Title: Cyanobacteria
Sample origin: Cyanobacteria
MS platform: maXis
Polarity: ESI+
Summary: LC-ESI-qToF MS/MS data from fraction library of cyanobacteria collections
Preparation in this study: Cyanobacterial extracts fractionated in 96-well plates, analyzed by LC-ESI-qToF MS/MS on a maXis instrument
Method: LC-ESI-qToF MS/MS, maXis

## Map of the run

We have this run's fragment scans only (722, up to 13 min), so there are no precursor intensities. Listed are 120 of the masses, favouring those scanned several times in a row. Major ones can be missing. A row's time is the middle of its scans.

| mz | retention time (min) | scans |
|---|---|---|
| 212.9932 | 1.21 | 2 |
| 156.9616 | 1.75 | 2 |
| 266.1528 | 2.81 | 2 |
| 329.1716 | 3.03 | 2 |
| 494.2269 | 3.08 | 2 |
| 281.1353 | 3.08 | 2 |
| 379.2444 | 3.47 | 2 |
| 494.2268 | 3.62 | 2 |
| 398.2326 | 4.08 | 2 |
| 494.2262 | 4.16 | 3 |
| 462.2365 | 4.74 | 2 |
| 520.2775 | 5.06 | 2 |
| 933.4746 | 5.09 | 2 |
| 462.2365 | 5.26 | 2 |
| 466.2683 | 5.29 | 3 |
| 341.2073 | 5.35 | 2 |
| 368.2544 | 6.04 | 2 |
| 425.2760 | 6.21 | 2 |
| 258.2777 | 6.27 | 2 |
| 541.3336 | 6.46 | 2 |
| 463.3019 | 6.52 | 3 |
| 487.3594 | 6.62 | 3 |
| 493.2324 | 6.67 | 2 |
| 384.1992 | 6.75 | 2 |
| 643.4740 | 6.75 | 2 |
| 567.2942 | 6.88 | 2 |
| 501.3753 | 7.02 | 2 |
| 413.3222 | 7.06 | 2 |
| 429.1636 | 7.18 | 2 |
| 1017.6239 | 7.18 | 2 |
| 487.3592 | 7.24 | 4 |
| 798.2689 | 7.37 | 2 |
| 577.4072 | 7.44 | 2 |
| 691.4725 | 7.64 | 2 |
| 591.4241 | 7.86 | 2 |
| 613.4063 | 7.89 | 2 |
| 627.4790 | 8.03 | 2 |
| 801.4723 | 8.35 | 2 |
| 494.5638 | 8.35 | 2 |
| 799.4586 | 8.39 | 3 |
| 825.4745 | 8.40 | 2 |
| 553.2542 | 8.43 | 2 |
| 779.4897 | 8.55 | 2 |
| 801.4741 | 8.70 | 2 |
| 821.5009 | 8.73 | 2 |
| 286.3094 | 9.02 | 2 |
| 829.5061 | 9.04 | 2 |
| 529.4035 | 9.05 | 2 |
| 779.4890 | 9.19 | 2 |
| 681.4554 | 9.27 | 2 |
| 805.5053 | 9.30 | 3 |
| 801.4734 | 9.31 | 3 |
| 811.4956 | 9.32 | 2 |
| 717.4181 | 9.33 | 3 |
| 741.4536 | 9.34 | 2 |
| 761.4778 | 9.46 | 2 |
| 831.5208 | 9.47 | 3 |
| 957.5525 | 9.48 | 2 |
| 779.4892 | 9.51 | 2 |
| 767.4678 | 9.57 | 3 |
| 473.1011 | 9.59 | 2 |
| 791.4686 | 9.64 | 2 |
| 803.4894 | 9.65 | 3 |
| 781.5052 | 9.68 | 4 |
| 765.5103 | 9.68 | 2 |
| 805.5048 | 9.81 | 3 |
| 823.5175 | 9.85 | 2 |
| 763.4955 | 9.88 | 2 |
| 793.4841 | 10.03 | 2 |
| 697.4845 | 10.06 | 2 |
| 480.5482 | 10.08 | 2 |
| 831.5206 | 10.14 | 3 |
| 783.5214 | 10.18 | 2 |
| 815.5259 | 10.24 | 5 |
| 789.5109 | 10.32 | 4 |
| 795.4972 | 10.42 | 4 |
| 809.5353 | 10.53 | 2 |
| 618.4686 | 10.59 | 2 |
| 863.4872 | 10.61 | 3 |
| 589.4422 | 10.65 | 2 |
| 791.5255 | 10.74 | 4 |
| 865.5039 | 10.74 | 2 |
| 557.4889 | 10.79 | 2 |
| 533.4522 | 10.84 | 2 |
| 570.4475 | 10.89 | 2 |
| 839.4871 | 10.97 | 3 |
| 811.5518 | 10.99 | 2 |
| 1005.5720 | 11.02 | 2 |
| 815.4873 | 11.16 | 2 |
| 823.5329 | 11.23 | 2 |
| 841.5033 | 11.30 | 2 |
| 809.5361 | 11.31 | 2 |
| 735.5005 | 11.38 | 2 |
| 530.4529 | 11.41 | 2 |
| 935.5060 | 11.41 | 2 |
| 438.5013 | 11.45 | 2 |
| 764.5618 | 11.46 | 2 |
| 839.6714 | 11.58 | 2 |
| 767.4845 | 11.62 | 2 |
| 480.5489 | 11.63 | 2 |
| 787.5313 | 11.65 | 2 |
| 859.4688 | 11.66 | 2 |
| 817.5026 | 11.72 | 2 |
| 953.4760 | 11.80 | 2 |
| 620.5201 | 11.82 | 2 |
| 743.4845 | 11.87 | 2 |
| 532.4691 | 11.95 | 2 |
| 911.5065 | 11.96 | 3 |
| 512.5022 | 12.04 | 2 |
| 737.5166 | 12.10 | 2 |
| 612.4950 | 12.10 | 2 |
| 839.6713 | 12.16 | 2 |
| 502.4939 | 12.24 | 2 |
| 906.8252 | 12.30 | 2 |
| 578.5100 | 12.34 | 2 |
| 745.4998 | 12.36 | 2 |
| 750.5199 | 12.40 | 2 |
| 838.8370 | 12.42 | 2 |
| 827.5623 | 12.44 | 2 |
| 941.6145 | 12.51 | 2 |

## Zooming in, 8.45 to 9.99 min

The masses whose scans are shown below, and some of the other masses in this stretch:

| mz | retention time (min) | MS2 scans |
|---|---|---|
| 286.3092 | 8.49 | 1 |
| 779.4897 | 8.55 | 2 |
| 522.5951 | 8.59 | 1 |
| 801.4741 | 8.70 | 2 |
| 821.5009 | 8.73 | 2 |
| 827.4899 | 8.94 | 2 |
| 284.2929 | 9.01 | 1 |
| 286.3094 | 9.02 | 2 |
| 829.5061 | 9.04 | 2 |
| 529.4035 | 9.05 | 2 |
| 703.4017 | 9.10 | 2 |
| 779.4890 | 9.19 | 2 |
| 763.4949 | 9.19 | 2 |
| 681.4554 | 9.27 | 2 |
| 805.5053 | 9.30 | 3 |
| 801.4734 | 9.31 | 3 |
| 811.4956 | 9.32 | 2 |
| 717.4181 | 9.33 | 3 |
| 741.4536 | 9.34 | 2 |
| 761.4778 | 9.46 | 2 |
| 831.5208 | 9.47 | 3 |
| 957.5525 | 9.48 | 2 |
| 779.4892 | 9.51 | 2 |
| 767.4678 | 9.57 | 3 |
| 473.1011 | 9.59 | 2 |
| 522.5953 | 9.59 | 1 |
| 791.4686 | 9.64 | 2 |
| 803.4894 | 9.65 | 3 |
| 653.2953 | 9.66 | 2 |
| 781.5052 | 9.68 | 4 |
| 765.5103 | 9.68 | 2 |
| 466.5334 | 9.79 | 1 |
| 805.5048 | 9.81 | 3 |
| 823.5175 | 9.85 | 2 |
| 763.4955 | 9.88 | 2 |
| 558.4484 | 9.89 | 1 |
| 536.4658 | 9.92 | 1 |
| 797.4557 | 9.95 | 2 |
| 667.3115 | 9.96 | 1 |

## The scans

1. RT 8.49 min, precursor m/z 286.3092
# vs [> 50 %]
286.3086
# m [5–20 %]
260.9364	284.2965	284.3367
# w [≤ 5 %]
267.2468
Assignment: Tentative composition C18H40NO+.

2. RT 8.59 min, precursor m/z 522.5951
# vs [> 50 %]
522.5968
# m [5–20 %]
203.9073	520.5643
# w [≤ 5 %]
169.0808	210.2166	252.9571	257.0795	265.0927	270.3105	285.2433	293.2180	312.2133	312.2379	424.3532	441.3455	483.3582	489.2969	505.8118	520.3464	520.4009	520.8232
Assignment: Tentative composition C36H76N+. A better scan would help confirm this.

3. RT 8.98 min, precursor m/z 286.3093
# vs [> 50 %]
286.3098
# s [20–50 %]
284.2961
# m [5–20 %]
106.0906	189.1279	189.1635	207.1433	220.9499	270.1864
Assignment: Composition C18H40NO+; not identified further. A better scan would help confirm this.

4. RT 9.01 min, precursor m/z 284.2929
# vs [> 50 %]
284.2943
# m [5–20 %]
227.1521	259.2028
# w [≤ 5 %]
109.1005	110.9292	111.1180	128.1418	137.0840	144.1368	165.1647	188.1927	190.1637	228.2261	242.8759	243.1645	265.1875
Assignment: Tentative composition C18H38NO+. A better scan would help confirm this.

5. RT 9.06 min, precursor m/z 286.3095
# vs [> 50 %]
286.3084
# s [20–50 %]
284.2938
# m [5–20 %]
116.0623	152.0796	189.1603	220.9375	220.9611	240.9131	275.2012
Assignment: Composition C18H40NO+; not identified further. A better scan would help confirm this.

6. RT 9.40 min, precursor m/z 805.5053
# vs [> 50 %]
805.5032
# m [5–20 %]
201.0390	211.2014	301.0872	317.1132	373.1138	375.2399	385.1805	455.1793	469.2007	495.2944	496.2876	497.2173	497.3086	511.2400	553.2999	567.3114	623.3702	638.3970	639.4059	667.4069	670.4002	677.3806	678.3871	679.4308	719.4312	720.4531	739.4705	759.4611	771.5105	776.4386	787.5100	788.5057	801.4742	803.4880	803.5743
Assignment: Tentative composition C40H78KO13+. This ion alone may not settle the call.

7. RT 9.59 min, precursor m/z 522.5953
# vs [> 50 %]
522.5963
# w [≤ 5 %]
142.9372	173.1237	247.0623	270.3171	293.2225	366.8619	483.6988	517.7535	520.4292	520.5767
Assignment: Tentative composition C36H76N+.

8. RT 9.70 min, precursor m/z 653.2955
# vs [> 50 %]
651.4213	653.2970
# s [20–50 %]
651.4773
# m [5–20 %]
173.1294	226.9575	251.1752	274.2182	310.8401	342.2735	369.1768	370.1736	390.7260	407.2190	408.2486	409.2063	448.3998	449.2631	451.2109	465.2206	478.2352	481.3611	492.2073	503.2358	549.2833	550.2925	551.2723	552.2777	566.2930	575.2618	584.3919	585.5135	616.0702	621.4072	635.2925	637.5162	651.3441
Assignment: Tentative composition C37H41N4O7+. A better scan would help confirm this.

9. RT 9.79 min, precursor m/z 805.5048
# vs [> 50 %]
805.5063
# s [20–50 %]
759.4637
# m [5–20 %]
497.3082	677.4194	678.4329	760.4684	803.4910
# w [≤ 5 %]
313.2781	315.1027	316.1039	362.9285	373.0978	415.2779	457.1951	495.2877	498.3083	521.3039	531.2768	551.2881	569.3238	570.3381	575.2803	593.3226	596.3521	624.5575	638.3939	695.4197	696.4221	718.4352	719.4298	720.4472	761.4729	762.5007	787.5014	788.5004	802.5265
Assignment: Ion C43H74NaO12+, likely [M+Na]+ of C43H74O12; structure open. A better scan would help confirm this. Estimated probability 0.71.
Annotated peaks:
- 415.2779 C24H40NaO4+
- 495.2877 C25H44NaO8+
- 521.3039 C27H46NaO8+
- 569.3238 C28H50NaO10+
- 575.2803 C29H44NaO10+
- 593.3226 C30H50NaO10+
- 759.4637 C41H68NaO11+ (loss of C2H6O)
- 787.5014 C43H72NaO11+ (loss of H2O)
- 805.5063 precursor

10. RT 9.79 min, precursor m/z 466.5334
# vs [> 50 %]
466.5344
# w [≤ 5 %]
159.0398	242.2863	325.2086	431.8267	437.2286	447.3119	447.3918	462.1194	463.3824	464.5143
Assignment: Tentative composition C32H68N+. A better scan would help confirm this.

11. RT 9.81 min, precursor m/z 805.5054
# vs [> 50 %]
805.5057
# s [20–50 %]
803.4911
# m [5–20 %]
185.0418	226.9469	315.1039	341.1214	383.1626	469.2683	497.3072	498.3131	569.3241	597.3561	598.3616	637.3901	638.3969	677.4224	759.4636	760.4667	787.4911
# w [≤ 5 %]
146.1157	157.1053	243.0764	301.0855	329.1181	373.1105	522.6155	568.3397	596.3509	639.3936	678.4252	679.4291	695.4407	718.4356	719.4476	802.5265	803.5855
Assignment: Tentative composition C43H74NaO12+. A better scan would help confirm this. Estimated probability 0.72.
Annotated peaks:
- 185.0418 C6H10NaO5+
- 469.2683 C21H41O11+
- 569.3241 C28H50NaO10+
- 759.4636 C41H68NaO11+ (loss of C2H6O)
- 787.4911 C43H72NaO11+ (loss of H2O)
- 805.5057 precursor

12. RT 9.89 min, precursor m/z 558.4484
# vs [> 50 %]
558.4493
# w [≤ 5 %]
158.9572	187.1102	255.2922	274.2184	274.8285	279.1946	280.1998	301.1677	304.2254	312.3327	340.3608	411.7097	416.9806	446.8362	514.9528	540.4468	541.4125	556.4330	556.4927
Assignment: Tentative composition C33H61NNaO4+. This ion alone may not settle the call.

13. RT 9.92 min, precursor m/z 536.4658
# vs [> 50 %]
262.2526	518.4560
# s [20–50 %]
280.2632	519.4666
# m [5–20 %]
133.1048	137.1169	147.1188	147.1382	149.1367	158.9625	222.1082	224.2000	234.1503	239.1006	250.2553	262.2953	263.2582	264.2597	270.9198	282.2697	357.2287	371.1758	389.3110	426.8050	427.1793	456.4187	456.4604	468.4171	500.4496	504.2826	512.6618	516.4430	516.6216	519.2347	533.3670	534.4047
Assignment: A weak lead: Cer 33:3;O3, C33H61NO4, [M+H]+. Estimated probability 0.66.
Annotated peaks:
- 147.1382 C8H19O2+
- 224.2000 C14H26NO+
- 234.1503 C14H20NO2+
- 250.2553 C17H32N+
- 262.2526 C18H32N+
- 280.2632 C18H34NO+
- 456.4187 C31H54NO+
- 456.4604 C32H58N+ (loss of CH4O4)
- 468.4171 C32H54NO+
- 500.4496 C33H58NO2+ (loss of 2 H2O)
- 518.4560 C33H60NO3+ (loss of H2O)

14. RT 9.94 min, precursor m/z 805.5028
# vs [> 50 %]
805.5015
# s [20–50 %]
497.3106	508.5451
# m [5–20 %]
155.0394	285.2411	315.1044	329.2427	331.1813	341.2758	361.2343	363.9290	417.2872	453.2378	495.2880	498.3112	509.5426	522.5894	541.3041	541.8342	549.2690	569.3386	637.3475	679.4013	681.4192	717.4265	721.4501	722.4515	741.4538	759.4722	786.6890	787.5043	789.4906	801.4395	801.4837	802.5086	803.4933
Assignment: Ion C43H74NaO12+, likely [M+Na]+ of C43H74O12; structure open. A better scan would help confirm this. Estimated probability 0.71.
Annotated peaks:
- 285.2411 C17H33O3+
- 329.2427 C20H34NaO2+
- 417.2872 C22H41O7+
- 453.2378 C20H37O11+
- 495.2880 C25H44NaO8+
- 549.2690 C27H42NaO10+
- 569.3386 C32H50NaO7+
- 759.4722 C41H68NaO11+ (loss of C2H6O)
- 787.5043 C43H72NaO11+ (loss of H2O)
- 805.5015 precursor

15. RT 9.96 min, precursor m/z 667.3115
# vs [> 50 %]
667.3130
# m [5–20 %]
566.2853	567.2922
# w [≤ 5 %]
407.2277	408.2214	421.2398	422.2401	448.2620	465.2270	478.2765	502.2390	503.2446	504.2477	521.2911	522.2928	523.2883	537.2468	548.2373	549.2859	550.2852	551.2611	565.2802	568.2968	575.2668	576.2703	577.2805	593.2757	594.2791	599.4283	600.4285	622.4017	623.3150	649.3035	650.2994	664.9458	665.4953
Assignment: Ion C38H43N4O7+, likely [M+H]+ of C38H42N4O7; structure open. Estimated probability 0.88. Likely class: Tetrapyrroles and derivatives.
Chance of each structure for C38H42N4O7 [M+H]+:
- C=Cc1c(C)c2cc3nc(c4c5nc(cc6[nH]c(cc1[nH]2)c(C)c6CC)C(C)=C5C(=O)OC4(O)C(=O)OCC)C(CCC(=O)OCC)C3C 0.44
- COC(=O)CCC1=C(C)C2=NC1=CC1=NC(=Cc3[nH]c(c(=C(C)O)c3C)=CC3=NC(=C2)C(CCC(=O)OC)=C3C)C(C)=C1CCC(=O)OC 0.06
- CCOC(=O)CC(O)=c1c(C)c2[nH]c1=CC1=NC(=CC3=NC(=CC4=NC(=C2)C(C)=C4CCC(=O)OC)C(CCC(=O)OC)=C3C)C(C)=C1C 0.04
- something else 0.46
Annotated peaks:
- 537.2468 C32H33N4O4+ (loss of C6H10O3)
- 551.2611 C33H35N4O4+ (loss of C5H8O3)
- 565.2802 C34H37N4O4+ (loss of C4H6O3)
- 567.2922 C34H39N4O4+ (loss of C4H4O3)
- 575.2668 C35H35N4O4+ (loss of C3H8O3)
- 577.2805 C35H37N4O4+ (loss of C3H6O3)
- 593.2757 C35H37N4O5+ (loss of C3H6O2)
- 594.2791 C37H40NO6+ (loss of CH3N3O)
- 649.3035 C38H41N4O6+ (loss of H2O)
- 667.3130 precursor

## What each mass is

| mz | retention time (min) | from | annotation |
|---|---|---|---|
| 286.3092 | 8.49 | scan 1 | tentatively C18H40NO+ |
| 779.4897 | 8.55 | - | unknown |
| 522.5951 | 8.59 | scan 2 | tentatively C36H76N+ |
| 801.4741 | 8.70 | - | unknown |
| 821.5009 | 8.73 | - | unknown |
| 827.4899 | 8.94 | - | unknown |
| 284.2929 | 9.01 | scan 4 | tentatively C18H38NO+ |
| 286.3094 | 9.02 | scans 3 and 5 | probably C18H40NO+ |
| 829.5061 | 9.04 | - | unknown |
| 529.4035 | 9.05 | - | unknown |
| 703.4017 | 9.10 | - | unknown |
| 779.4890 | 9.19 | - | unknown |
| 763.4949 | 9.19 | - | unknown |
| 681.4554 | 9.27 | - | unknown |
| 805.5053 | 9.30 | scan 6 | tentatively C40H78KO13+ |
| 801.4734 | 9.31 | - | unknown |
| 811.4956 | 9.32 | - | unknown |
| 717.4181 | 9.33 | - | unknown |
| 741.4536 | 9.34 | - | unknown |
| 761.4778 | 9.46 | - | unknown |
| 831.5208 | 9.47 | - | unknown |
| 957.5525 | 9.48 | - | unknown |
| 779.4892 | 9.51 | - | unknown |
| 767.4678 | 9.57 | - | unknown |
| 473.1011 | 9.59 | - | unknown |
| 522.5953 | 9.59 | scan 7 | tentatively C36H76N+ |
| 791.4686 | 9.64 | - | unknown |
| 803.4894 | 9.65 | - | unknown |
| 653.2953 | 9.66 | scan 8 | tentatively C37H41N4O7+ |
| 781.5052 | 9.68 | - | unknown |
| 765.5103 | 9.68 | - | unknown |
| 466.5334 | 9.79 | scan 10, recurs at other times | tentatively C32H68N+ (perhaps background, or a peak's tail) |
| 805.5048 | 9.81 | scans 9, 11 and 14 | probably C43H74O12 [M+Na]+ |
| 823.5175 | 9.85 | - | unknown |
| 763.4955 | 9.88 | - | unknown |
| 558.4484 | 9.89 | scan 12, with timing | probably [M+Na]+ of the molecule that gives 536.4658 (tentatively Cer 33:3;O3) |
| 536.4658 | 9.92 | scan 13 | tentatively Cer 33:3;O3, C33H61NO4 [M+H]+ |
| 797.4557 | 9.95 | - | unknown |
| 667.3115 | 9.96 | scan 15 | probably C38H42N4O7 [M+H]+ |

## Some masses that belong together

- At 9.92 min, 2 masses probably come from one molecule, tentatively Cer 33:3;O3 (C33H61NO4): 536.4658 [M+H]+ and 558.4484 [M+Na]+.